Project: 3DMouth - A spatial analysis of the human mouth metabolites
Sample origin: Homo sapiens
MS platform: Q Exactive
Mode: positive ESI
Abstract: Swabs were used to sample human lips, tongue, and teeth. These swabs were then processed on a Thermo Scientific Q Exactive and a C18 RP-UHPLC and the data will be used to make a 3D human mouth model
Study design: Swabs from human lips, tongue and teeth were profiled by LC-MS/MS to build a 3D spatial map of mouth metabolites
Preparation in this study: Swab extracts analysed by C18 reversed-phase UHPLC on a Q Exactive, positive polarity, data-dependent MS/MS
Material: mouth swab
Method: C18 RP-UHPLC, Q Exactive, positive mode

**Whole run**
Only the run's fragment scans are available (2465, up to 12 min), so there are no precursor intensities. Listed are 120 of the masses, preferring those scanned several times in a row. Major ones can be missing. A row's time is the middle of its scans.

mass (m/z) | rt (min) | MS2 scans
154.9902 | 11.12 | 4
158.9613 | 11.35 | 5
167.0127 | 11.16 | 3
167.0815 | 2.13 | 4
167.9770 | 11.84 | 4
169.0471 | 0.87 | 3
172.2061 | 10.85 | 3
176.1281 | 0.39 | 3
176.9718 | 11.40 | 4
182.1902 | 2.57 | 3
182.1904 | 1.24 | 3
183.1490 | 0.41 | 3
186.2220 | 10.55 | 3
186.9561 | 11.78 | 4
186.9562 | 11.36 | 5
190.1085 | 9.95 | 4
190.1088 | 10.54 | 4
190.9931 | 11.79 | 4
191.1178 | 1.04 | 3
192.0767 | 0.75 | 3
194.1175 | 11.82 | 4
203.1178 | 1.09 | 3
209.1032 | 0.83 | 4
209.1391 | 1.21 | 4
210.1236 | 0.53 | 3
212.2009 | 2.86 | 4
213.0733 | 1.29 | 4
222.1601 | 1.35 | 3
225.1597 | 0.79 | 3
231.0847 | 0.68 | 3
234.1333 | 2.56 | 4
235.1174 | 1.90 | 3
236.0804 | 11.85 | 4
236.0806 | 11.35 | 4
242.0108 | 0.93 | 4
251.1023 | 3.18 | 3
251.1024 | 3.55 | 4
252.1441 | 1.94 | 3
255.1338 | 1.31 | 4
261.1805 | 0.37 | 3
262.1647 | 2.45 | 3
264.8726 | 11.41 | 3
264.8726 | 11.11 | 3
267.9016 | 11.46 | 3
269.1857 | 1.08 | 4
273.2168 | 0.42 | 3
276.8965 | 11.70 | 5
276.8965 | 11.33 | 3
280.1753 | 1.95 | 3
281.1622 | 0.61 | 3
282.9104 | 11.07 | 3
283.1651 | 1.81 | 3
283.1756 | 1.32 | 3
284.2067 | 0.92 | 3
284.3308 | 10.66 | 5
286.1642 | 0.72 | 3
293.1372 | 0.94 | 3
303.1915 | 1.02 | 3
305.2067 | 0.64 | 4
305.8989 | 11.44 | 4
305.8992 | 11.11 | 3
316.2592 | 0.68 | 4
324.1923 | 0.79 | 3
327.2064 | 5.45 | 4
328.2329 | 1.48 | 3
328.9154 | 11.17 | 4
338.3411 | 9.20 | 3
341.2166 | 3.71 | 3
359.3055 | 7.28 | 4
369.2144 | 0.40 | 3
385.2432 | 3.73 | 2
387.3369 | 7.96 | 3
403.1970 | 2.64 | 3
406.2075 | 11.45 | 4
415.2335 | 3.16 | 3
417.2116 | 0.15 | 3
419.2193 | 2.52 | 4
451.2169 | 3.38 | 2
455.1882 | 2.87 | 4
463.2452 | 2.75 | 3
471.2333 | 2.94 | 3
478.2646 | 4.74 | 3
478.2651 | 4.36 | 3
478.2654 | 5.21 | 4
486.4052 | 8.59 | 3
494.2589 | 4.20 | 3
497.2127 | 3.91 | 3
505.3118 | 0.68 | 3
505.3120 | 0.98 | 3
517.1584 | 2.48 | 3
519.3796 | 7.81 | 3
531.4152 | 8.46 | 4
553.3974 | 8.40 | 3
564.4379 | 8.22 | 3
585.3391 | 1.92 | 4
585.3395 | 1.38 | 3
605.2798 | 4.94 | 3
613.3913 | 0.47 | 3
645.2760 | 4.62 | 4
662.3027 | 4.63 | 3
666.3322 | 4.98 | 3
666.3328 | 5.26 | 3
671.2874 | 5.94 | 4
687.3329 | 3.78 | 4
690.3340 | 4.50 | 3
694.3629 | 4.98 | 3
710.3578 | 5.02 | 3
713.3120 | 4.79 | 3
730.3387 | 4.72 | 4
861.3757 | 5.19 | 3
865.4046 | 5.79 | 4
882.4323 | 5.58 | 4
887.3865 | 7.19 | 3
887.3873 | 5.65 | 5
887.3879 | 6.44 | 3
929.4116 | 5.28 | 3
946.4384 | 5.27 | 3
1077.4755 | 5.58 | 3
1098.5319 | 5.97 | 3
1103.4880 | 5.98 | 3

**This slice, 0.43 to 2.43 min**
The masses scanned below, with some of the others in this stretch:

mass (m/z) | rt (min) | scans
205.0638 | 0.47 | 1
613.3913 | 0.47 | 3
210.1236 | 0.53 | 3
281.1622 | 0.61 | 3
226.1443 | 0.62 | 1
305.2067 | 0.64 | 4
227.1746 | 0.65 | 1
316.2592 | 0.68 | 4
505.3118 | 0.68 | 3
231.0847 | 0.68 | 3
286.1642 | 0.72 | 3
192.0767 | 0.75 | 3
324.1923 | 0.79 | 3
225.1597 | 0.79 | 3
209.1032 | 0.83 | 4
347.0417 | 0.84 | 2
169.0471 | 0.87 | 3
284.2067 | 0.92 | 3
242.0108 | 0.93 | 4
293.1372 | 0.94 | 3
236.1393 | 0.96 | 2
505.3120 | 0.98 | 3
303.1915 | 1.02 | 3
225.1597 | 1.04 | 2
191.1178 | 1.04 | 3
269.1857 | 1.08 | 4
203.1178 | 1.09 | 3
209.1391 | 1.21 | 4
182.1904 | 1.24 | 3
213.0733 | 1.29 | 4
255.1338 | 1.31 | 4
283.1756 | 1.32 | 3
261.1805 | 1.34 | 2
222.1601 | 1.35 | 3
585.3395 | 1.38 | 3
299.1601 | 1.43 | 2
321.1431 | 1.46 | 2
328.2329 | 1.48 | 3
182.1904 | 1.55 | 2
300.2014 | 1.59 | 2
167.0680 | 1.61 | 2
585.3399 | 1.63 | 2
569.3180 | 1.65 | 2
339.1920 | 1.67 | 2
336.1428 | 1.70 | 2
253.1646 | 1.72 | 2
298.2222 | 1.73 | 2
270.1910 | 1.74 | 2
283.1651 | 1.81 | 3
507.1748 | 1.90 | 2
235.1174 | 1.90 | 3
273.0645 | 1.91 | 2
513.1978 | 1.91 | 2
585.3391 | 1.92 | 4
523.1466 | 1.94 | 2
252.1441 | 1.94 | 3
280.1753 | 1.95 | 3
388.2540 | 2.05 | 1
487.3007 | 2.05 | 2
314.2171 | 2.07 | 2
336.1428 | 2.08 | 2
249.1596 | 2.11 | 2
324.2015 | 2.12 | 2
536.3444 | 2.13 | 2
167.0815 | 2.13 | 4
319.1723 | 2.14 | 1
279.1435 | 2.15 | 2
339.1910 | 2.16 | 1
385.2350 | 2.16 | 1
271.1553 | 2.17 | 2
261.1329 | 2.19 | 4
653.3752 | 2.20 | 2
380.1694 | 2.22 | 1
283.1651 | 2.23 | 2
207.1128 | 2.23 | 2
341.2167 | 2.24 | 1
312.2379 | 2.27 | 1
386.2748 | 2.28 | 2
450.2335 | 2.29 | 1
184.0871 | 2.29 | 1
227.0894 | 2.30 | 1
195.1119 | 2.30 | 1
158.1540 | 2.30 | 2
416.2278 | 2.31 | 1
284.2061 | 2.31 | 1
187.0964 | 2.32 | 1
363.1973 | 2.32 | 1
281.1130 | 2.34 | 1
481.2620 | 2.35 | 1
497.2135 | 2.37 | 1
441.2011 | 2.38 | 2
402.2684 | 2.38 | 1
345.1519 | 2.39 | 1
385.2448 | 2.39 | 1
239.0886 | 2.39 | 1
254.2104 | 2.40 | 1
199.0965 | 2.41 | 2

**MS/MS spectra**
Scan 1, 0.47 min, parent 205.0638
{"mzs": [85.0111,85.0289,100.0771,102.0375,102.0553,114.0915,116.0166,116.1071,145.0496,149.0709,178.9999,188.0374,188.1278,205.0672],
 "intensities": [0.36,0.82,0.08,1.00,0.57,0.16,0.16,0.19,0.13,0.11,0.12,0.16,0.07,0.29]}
Ion C7H13N2O3S+, likely [M+H]+ of C7H12N2O3S; structure open. Confidence 0.82. Likely class: Carboxylic acids and derivatives.
Peak formulas, by exact mass:
- 188.0374: C7H10NO3S+ (NH3 lost)
- 116.0166: C4H6NOS+ (C3H7NO2 lost)
- 114.0915: C6H12NO+ (CHNO2S lost)
- 102.0553: C4H8NO2+
- 102.0375: C4H8NS+
- 100.0771: C5H10NO+
- 85.0289: C4H5O2+
- 85.0111: C4H5S+

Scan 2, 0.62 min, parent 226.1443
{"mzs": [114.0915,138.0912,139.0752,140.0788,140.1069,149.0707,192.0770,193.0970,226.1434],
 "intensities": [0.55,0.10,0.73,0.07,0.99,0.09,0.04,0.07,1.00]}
Ion C12H20NO3+, likely [M+H]+ of C12H19NO3; structure open. Confidence 0.93.
Peak formulas, by exact mass:
- 226.1434: precursor
- 140.1069: C8H14NO+ (C4H6O2 lost)
- 139.0752: C8H11O2+ (C4H9NO lost)
- 138.0912: C8H12NO+ (C4H8O2 lost)
- 114.0915: C6H12NO+

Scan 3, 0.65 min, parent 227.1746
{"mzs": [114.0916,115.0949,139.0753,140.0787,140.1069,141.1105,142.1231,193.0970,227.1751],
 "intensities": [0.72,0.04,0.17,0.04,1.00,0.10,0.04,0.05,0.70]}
The ion is C12H23N2O2+. Confidence 0.99.
Peak formulas, by exact mass:
- 227.1751: precursor
- 142.1231: C8H16NO+ (C4H7NO lost)
- 140.1069: C8H14NO+ (C4H9NO lost)
- 139.0753: C8H11O2+ (C4H12N2 lost)
- 114.0916: C6H12NO+

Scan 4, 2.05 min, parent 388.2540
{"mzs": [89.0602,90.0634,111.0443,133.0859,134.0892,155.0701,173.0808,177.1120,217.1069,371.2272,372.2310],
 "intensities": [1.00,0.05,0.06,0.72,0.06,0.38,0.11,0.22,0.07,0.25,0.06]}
[M+NH4]+ of C16H34O9; best candidate, uncertain: Octaethylene glycol, OCCOCCOCCOCCOCCOCCOCCOCCO. Confidence 0.54. Likely class: Organooxygen compounds.
Candidates for C16H34O9 [M+NH4]+, with the chance of each:
- Octaethylene glycol, OCCOCCOCCOCCOCCOCCOCCOCCO 0.54
- not listed 0.46
Peak formulas, by exact mass:
- 371.2272: C16H35O9+ (NH3 lost)
- 177.1120: C8H17O4+
- 133.0859: C6H13O3+
- 111.0443: C6H7O2+
- 89.0602: C4H9O2+

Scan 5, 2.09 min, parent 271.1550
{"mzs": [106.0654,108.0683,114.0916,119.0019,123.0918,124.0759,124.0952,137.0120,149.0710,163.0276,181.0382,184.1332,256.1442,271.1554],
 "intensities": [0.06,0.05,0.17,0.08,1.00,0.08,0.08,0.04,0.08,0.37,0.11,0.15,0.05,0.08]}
Tentative composition C15H19N4O+. Confidence 0.54.
Candidates for C15H18N4O [M+H]+, with the chance of each:
- 1,3-bis(5-amino-2-methylphenyl)urea, Cc1ccc(N)cc1NC(=O)Nc1cc(N)ccc1C 0.23
- 1,3-bis(3-amino-4-methylphenyl)urea, Cc1ccc(NC(=O)Nc2ccc(C)c(N)c2)cc1N 0.07
- not listed 0.70
Peak formulas, by exact mass:
- 271.1554: precursor
- 149.0710: C8H9N2O+
- 124.0759: C7H10NO+
- 123.0918: C7H11N2+
- 114.0916: C6H12NO+
- 106.0654: C7H8N+

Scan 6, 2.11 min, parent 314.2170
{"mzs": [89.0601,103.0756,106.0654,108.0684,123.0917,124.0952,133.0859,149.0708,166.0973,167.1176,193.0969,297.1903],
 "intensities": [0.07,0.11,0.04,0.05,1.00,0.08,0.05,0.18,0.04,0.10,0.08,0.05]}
The ion is C13H32NO7+. Some main peaks are unassigned, so the spectrum may be mixed.

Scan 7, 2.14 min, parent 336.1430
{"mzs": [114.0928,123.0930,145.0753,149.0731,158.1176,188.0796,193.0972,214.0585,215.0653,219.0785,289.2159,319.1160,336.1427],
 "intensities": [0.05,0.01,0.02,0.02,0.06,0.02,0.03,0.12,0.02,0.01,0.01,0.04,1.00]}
Ion C16H19N5NaO2+, likely [M+Na]+ of C16H19N5O2; structure open. Confidence 0.88.
Peak formulas, by exact mass:
- 336.1427: precursor
- 319.1160: C16H16N4NaO2+ (NH3 lost)
- 214.0585: C9H9N3NaO2+
- 188.0796: C8H11N3NaO+
- 158.1176: C8H16NO2+
- 123.0930: C7H11N2+
- 114.0928: C6H12NO+

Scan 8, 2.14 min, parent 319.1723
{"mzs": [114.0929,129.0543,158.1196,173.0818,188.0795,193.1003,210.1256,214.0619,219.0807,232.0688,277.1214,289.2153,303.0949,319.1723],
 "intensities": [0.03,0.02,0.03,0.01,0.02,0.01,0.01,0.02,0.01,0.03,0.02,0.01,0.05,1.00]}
The ion is C13H28NaO7+. This ion alone may not settle the call.

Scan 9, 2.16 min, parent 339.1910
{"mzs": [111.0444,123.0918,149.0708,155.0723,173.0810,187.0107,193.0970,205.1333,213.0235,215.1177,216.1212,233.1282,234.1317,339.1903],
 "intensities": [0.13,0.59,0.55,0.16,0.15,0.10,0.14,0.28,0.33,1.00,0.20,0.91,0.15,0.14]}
Ion C17H27N2O5+, likely [M+H]+ of C17H26N2O5; structure open. Confidence 0.79.
Peak formulas, by exact mass:
- 339.1903: precursor
- 233.1282: C13H17N2O2+
- 205.1333: C12H17N2O+
- 193.0970: C10H13N2O2+
- 149.0708: C8H9N2O+
- 123.0918: C7H11N2+
- 111.0444: C6H7O2+

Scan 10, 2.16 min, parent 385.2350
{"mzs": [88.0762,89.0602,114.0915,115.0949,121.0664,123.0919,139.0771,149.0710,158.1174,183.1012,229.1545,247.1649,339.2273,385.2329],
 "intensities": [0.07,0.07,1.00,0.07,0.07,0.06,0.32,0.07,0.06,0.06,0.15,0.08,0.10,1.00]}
Ion C19H33N2O6+, likely [M+H]+ of C19H32N2O6; structure open. This scan alone may not settle the call. Confidence 0.73.
Peak formulas, by exact mass:
- 385.2329: precursor
- 339.2273: C18H31N2O4+ (CH2O2 lost)
- 247.1649: C11H23N2O4+
- 229.1545: C11H21N2O3+
- 183.1012: C10H15O3+
- 158.1174: C8H16NO2+
- 149.0710: C8H9N2O+
- 139.0771: C8H11O2+
- 123.0919: C7H11N2+
- 121.0664: C8H9O+
- 114.0915: C6H12NO+
- 89.0602: C4H9O2+
- 88.0762: C4H10NO+

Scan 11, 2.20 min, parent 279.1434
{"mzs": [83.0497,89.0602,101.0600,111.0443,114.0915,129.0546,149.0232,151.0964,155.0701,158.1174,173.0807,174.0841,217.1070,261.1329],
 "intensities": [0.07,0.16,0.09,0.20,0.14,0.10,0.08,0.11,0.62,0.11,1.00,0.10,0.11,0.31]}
[M+H]+ of C12H22O7; a weak lead is O=C(CCCCC(=O)OCCOCCO)OCCO or something close to it. Confidence 0.52. Likely class: Fatty Acyls.
Candidates for C12H22O7 [M+H]+, with the chance of each:
- O=C(CCCCC(=O)OCCOCCO)OCCO 0.27
- 6-[2-[2-(2-hydroxyethoxy)ethoxy]ethoxy]-6-oxohexanoic acid, O=C(O)CCCCC(=O)OCCOCCOCCO 0.03
- not listed 0.70
Peak formulas, by exact mass:
- 261.1329: C12H21O6+ (H2O lost)
- 217.1070: C10H17O5+ (C2H6O2 lost)
- 151.0964: C6H15O4+
- 149.0232: C8H5O3+
- 129.0546: C6H9O3+
- 111.0443: C6H7O2+
- 101.0600: C5H9O2+
- 89.0602: C4H9O2+
- 83.0497: C5H7O+

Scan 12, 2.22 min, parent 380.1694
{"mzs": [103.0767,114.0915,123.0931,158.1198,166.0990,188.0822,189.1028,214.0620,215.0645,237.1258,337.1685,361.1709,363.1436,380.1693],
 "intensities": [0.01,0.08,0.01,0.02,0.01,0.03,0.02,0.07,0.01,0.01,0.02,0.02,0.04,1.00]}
Tentative composition C18H23N5NaO3+. Confidence 0.67.
Peak formulas, by exact mass:
- 380.1693: precursor
- 363.1436: C18H20N4NaO3+ (NH3 lost)
- 189.1028: C11H13N2O+
- 188.0822: C10H10N3O+
- 166.0990: C8H12N3O+
- 123.0931: C7H11N2+
- 114.0915: C6H12NO+
- 103.0767: C5H11O2+

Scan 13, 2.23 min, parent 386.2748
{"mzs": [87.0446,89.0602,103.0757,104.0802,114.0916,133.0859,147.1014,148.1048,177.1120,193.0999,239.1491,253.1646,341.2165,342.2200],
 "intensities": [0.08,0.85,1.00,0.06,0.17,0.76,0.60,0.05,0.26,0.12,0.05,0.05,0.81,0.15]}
Tentative composition C17H40NO8+. Confidence 0.59.
Peak formulas, by exact mass:
- 341.2165: C15H33O8+ (C2H7N lost)
- 253.1646: C11H25O6+
- 239.1491: C10H23O6+
- 177.1120: C8H17O4+
- 147.1014: C7H15O3+
- 133.0859: C6H13O3+
- 103.0757: C5H11O2+
- 89.0602: C4H9O2+
- 87.0446: C4H7O2+

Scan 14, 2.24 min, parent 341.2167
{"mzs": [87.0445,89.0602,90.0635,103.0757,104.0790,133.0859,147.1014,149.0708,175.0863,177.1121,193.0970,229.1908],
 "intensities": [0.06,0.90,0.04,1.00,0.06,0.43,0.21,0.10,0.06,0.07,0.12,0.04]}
[M+H]+ of C15H32O8; a weak lead is COCCOCCOCCOCCOCCOCCOCCO or something close to it. Confidence 0.52. Likely class: Organooxygen compounds.
Candidates for C15H32O8 [M+H]+, with the chance of each:
- COCCOCCOCCOCCOCCOCCOCCO 0.40
- not listed 0.60
Peak formulas, by exact mass:
- 177.1121: C8H17O4+
- 147.1014: C7H15O3+
- 133.0859: C6H13O3+
- 103.0757: C5H11O2+
- 89.0602: C4H9O2+
- 87.0445: C4H7O2+

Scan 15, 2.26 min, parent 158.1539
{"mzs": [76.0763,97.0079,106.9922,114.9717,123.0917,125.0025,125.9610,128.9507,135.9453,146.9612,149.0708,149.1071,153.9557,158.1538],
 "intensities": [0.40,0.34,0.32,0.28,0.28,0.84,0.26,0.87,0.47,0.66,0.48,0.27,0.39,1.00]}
Ion C9H20NO+, likely [M+H]+ of C9H19NO; structure open. Some main peaks are unassigned, so the spectrum may be mixed.

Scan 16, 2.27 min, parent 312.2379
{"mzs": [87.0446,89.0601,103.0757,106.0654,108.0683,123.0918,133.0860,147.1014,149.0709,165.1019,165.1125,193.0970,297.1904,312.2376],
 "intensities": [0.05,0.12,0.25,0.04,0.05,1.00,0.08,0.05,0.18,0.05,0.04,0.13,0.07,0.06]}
Tentative composition C14H34NO6+. This spectrum alone may not be enough to confirm it. Some main peaks are unassigned, so the spectrum may be mixed.

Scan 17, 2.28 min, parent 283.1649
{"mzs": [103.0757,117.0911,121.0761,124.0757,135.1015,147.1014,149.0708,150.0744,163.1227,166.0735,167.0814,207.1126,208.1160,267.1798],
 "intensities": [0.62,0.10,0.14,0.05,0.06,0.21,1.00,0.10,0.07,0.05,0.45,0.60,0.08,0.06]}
Tentative composition C14H23N2O4+. Confidence 0.81. Likely class: Benzene and substituted derivatives.
Peak formulas, by exact mass:
- 207.1126: C11H15N2O2+ (C3H8O2 lost)
- 167.0814: C8H11N2O2+
- 163.1227: C10H15N2+
- 149.0708: C8H9N2O+
- 147.1014: C7H15O3+
- 135.1015: C6H15O3+
- 124.0757: C7H10NO+
- 121.0761: C7H9N2+
- 117.0911: C6H13O2+
- 103.0757: C5H11O2+

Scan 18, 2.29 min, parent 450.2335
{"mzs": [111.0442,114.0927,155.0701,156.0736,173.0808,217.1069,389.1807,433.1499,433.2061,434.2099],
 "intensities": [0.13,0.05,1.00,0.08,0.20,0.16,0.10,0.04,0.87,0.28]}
Likely 1,4,7,14,17,20-hexaoxacyclohexacosane-8,13,21,26-tetrone, O=C1CCCCC(=O)OCCOCCOC(=O)CCCCC(=O)OCCOCCO1 (C20H32O10, [M+NH4]+). Confidence 0.74. Likely class: Carboxylic acids and derivatives.
Candidates for C20H32O10 [M+NH4]+, with the chance of each:
- 1,4,7,14,17,20-hexaoxacyclohexacosane-8,13,21,26-tetrone, O=C1CCCCC(=O)OCCOCCOC(=O)CCCCC(=O)OCCOCCO1 0.74
- not listed 0.26
Peak formulas, by exact mass:
- 433.2061: C20H33O10+ (NH3 lost)
- 389.1807: C18H29O9+ (C2H7NO lost)
- 217.1069: C10H17O5+
- 111.0442: C6H7O2+

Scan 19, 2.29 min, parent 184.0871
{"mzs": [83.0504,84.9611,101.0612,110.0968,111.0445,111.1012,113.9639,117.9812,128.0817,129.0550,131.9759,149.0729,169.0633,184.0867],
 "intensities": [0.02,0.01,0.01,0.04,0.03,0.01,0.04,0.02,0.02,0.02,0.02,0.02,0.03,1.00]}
Reads as inorganic or metal-containing ion. This scan alone may not settle the call. Confidence 0.78.

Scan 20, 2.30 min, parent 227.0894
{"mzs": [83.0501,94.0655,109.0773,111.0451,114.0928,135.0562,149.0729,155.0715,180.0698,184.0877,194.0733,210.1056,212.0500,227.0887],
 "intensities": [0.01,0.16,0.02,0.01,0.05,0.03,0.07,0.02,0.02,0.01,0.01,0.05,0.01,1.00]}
Low-mass fragments fit 109.0773 C6H9N2+, 94.0655 C6H8N+.

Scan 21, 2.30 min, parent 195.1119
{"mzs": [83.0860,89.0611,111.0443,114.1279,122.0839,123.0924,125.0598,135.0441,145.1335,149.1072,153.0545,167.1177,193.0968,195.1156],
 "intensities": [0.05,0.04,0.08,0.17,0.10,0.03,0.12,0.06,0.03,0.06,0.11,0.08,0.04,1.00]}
Losses from the precursor: CO to 167.1177, CH2O2 to 149.1072. Low-mass fragments fit 123.0924 C7H11N2+, 114.1279 C7H16N+, 89.0611 C4H9O2+, 83.0860 C6H11+. Often a marker: 89.0611 (polyethylene glycol unit); isomers are possible.

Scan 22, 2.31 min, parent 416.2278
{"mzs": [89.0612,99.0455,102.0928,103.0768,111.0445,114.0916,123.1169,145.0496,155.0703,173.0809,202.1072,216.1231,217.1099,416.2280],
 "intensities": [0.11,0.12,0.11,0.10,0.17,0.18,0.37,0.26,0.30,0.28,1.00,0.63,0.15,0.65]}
Ion C20H34NO8+, likely [M+H]+ of C20H33NO8; structure open. This scan alone may not settle the call. Confidence 0.84.
Peak formulas, by exact mass:
- 416.2280: precursor
- 216.1231: C10H18NO4+
- 202.1072: C9H16NO4+
- 145.0496: C6H9O4+
- 123.1169: C9H15+
- 114.0916: C6H12NO+
- 111.0445: C6H7O2+
- 103.0768: C5H11O2+
- 102.0928: C5H12NO+
- 99.0455: C5H7O2+
- 89.0612: C4H9O2+

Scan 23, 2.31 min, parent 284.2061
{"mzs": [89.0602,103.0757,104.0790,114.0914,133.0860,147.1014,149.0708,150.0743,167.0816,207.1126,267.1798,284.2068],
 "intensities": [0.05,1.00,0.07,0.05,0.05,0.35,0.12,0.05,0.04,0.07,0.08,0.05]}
Likely 2,5,8,11,14,17-Hexaoxaoctadecane, COCCOCCOCCOCCOCCOC (C12H26O6, [M+NH4]+). Confidence 0.81.
Candidates for C12H26O6 [M+NH4]+, with the chance of each:
- 2,5,8,11,14,17-Hexaoxaoctadecane, COCCOCCOCCOCCOCCOC 0.81
- not listed 0.19
Peak formulas, by exact mass:
- 284.2068: precursor
- 267.1798: C12H27O6+ (NH3 lost)
- 147.1014: C7H15O3+ (*CCOCCOCCOC)
- 133.0860: C6H13O3+ (*COCCOCCOC)
- 103.0757: C5H11O2+ (*CCOCCOC)
- 89.0602: C4H9O2+ (*COCCOC)

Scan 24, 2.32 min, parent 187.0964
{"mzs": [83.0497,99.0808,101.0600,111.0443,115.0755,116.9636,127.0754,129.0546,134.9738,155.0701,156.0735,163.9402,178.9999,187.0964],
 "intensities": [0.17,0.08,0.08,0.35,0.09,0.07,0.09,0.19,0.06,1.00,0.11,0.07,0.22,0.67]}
Ion C9H15O4+, likely [M+H]+ of C9H14O4; structure open. Confidence 0.71.
Peak formulas, by exact mass:
- 187.0964: precursor
- 129.0546: C6H9O3+ (C3H6O lost)
- 127.0754: C7H11O2+ (C2H4O2 lost)
- 115.0755: C6H11O2+ (C3H4O2 lost)
- 111.0443: C6H7O2+ (C3H8O2 lost)
- 101.0600: C5H9O2+ (C4H6O2 lost)
- 99.0808: C6H11O+ (C3H4O3 lost)
- 83.0497: C5H7O+

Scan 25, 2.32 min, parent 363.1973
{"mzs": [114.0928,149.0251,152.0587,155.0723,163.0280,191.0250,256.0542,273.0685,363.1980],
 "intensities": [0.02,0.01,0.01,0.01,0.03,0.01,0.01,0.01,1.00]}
Appears at about the same time as scan 14, and together they fit one molecule, C15H32O8, as [M+H]+ there and [M+Na]+ here. So this ion is probably C15H32NaO8+.

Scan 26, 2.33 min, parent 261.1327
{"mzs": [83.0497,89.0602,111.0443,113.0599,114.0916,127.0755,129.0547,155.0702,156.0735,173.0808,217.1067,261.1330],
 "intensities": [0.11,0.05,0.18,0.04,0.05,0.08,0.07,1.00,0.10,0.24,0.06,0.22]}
Reads as magnesium adduct ion (MgC12H19N3O2+). Confidence 0.65.

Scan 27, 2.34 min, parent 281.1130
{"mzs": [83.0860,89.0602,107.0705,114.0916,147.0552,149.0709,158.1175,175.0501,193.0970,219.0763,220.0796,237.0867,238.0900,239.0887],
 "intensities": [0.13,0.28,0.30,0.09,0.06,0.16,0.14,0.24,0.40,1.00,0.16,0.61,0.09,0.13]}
Losses from the precursor: C5H8O4 to 149.0709. Low-mass fragments fit 107.0705 C4H11O3+, 89.0602 C4H9O2+, 83.0860 C6H11+. Often a marker: 89.0602 (polyethylene glycol unit); isomers are possible. Formula candidates: C13H17N2O5+ 0.40.

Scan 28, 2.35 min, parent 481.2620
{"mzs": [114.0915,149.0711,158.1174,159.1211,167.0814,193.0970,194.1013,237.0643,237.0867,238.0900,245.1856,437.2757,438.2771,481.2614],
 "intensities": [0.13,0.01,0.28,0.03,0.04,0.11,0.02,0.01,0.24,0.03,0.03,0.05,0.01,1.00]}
The ion is C20H42NaO11+. This ion alone may not settle the call.

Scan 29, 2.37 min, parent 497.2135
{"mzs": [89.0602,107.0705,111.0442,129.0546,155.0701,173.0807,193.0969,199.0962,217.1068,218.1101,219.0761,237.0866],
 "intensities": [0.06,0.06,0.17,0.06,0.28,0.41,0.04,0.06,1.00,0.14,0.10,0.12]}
Reads as magnesium adduct ion (MgC17H37N4O9S+). This scan alone may not settle the call. Confidence 0.74.

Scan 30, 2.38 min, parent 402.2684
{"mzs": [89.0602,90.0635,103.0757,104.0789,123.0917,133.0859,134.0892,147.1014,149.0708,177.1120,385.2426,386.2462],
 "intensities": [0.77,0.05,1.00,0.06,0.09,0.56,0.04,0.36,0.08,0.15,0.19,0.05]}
Likely COCCOCCOCCOCCOCCOCCOCCOCCO (C17H36O9, [M+NH4]+). Confidence 0.77. Likely class: Organooxygen compounds.
Candidates for C17H36O9 [M+NH4]+, with the chance of each:
- COCCOCCOCCOCCOCCOCCOCCOCCO 0.77
- not listed 0.23
Peak formulas, by exact mass:
- 385.2426: C17H37O9+ (NH3 lost)
- 177.1120: C8H17O4+
- 147.1014: C7H15O3+ (*CCOCCOCCOC)
- 133.0859: C6H13O3+
- 103.0757: C5H11O2+ (*CCOCCOC)
- 89.0602: C4H9O2+

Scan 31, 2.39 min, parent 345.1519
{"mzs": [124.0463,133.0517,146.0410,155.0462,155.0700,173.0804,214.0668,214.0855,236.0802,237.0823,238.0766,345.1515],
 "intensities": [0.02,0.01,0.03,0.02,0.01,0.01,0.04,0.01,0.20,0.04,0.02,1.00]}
The ion is C14H26NaO8+. This ion alone may not settle the call.

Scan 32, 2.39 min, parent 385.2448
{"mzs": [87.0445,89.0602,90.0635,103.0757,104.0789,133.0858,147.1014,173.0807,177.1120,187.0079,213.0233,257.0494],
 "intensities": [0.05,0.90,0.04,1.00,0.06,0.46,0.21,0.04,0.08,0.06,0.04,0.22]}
Appears at about the same time as scan 30, and together they fit one molecule, C17H36O9, as [M+NH4]+ there and [M+H]+ here. [M+H]+ of C17H36O9; best candidate, uncertain: COCCOCCOCCOCCOCCOCCOCCOCCO. Confidence 0.52. Likely class: Organooxygen compounds.
Candidates for C17H36O9 [M+H]+, with the chance of each:
- COCCOCCOCCOCCOCCOCCOCCOCCO 0.52
- not listed 0.48
Peak formulas, by exact mass:
- 177.1120: C8H17O4+
- 147.1014: C7H15O3+
- 133.0858: C6H13O3+
- 103.0757: C5H11O2+
- 89.0602: C4H9O2+
- 87.0445: C4H7O2+

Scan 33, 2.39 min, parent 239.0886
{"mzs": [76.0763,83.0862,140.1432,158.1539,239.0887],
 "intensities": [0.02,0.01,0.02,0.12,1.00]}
The ion is C10H16NaO5+. This ion alone may not settle the call.

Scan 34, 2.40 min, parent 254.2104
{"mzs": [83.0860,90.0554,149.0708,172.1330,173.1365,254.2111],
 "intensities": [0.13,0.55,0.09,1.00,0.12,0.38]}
The ion is C15H28NO2+. This scan alone may not settle the call. Confidence 0.91.
Peak formulas, by exact mass:
- 254.2111: precursor
- 172.1330: C9H18NO2+ (C6H10 lost)
- 90.0554: C3H8NO2+
- 83.0860: C6H11+

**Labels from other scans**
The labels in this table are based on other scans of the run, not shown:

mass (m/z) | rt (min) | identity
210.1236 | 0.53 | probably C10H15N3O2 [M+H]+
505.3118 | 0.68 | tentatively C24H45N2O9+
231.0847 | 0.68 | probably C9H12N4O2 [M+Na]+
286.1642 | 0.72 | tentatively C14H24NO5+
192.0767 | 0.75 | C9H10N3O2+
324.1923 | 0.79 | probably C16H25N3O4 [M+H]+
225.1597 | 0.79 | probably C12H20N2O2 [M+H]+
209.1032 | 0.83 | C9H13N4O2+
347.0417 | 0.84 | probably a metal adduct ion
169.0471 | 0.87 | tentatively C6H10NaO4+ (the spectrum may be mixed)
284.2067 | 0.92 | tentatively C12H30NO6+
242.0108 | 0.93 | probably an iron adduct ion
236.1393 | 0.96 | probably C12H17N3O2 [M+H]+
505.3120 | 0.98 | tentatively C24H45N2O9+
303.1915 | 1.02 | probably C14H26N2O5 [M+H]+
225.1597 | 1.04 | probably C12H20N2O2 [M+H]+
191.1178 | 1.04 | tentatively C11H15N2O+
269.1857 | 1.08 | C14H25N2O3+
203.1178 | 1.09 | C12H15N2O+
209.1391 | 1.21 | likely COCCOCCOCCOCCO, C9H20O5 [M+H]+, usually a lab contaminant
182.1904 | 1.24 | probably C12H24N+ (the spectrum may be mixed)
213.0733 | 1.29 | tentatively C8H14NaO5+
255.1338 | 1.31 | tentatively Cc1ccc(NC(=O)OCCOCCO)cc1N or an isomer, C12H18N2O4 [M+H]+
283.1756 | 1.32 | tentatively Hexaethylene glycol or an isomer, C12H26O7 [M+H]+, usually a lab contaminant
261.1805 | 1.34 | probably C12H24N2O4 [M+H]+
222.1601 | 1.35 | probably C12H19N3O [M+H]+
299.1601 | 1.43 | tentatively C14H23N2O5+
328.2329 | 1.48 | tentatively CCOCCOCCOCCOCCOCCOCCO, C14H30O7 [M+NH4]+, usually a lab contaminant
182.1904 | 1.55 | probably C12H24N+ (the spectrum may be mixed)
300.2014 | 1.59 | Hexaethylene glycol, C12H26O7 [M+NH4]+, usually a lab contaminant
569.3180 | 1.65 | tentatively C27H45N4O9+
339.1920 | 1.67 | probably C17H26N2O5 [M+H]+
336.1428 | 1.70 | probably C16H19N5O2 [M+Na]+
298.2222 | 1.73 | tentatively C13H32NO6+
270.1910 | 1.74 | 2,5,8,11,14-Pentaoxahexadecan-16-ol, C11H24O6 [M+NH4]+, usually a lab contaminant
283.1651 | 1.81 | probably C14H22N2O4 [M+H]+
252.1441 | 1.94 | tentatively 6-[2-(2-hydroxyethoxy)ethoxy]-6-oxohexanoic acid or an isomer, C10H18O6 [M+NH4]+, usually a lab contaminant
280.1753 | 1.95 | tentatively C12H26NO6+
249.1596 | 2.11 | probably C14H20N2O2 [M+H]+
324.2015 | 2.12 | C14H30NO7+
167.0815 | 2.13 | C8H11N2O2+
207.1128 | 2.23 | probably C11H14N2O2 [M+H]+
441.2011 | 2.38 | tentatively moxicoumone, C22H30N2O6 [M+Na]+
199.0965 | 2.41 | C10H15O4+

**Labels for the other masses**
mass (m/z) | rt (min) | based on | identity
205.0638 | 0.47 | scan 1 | probably C7H12N2O3S [M+H]+
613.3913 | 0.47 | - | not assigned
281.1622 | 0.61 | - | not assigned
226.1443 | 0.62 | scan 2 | probably C12H19NO3 [M+H]+
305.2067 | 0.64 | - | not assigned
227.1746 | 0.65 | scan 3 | C12H23N2O2+
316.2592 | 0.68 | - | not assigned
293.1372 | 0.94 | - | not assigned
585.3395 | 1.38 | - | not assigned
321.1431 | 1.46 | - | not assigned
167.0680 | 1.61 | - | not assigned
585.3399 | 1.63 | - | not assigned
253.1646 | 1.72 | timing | probably [M+H]+ of the molecule that gives 270.1910 (2,5,8,11,14-Pentaoxahexadecan-16-ol), usually a lab contaminant
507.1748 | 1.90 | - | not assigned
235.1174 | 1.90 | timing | probably [M+H]+ of the molecule that gives 252.1441 (C10H18O6), usually a lab contaminant
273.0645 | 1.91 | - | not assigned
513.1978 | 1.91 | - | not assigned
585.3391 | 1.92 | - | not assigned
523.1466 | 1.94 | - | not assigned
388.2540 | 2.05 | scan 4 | tentatively Octaethylene glycol, C16H34O9 [M+NH4]+, usually a lab contaminant
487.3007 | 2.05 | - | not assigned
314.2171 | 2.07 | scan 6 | probably C13H32NO7+ (the spectrum may be mixed), in a PEG-type series, so probably a contaminant
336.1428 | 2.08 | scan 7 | probably C16H19N5O2 [M+Na]+
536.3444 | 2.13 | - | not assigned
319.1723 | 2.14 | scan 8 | probably C13H28NaO7+
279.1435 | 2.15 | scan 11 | tentatively O=C(CCCCC(=O)OCCOCCO)OCCO or an isomer, C12H22O7 [M+H]+, usually a lab contaminant
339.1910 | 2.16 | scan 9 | probably C17H26N2O5 [M+H]+
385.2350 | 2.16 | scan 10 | probably C19H32N2O6 [M+H]+
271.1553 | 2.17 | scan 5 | tentatively C15H19N4O+
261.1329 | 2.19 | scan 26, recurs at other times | probably a magnesium adduct ion (perhaps background, or a peak's tail)
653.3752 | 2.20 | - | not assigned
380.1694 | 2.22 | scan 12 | tentatively C18H23N5NaO3+
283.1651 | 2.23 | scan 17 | tentatively C14H23N2O4+
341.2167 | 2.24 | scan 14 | tentatively COCCOCCOCCOCCOCCOCCOCCO or an isomer, C15H32O8 [M+H]+, usually a lab contaminant
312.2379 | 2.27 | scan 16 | tentatively C14H34NO6+ (the spectrum may be mixed)
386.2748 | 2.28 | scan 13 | tentatively C17H40NO8+
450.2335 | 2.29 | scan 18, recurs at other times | likely 1,4,7,14,17,20-hexaoxacyclohexacosane-8,13,21,26-tetrone, C20H32O10 [M+NH4]+, usually a lab contaminant (perhaps background, or a peak's tail)
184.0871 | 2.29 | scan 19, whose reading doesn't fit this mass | not assigned
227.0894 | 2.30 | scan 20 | not assigned
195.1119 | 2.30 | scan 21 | not assigned
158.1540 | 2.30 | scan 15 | probably C9H19NO [M+H]+ (the spectrum may be mixed)
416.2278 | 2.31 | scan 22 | probably C20H33NO8 [M+H]+
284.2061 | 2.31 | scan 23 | likely 2,5,8,11,14,17-Hexaoxaoctadecane, C12H26O6 [M+NH4]+, usually a lab contaminant
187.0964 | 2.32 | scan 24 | probably C9H14O4 [M+H]+
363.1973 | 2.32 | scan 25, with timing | probably [M+Na]+ of the molecule that gives 341.2167 (tentatively COCCOCCOCCOCCOCCOCCOCCO or an isomer), usually a lab contaminant
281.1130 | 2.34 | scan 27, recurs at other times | not assigned (perhaps background, or a peak's tail)
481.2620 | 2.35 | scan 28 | probably C20H42NaO11+
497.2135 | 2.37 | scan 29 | probably a magnesium adduct ion
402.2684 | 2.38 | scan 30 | likely COCCOCCOCCOCCOCCOCCOCCOCCO, C17H36O9 [M+NH4]+, usually a lab contaminant
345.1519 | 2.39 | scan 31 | probably C14H26NaO8+
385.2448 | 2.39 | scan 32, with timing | probably [M+H]+ of the molecule that gives 402.2684 (likely COCCOCCOCCOCCOCCOCCOCCOCCO), usually a lab contaminant
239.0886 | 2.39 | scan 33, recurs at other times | probably C10H16NaO5+ (perhaps background, or a peak's tail)
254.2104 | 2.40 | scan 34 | probably C15H28NO2+

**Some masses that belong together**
- At 1.74 min, 2 masses probably come from one molecule, 2,5,8,11,14-Pentaoxahexadecan-16-ol (C11H24O6), usually a lab contaminant: 270.1910 [M+NH4]+ and 253.1646 [M+H]+.
- At 1.94 min, 2 masses probably come from one molecule, tentatively 6-[2-(2-hydroxyethoxy)ethoxy]-6-oxohexanoic acid or an isomer (C10H18O6), usually a lab contaminant: 252.1441 [M+NH4]+ and 235.1174 [M+H]+.
- At 2.24 min, 2 masses probably come from one molecule, tentatively COCCOCCOCCOCCOCCOCCOCCO or an isomer (C15H32O8), usually a lab contaminant: 341.2167 [M+H]+ and 363.1973 [M+Na]+.
- At 2.38 min, 2 masses probably come from one molecule, likely COCCOCCOCCOCCOCCOCCOCCOCCO (C17H36O9), usually a lab contaminant: 402.2684 [M+NH4]+ and 385.2448 [M+H]+.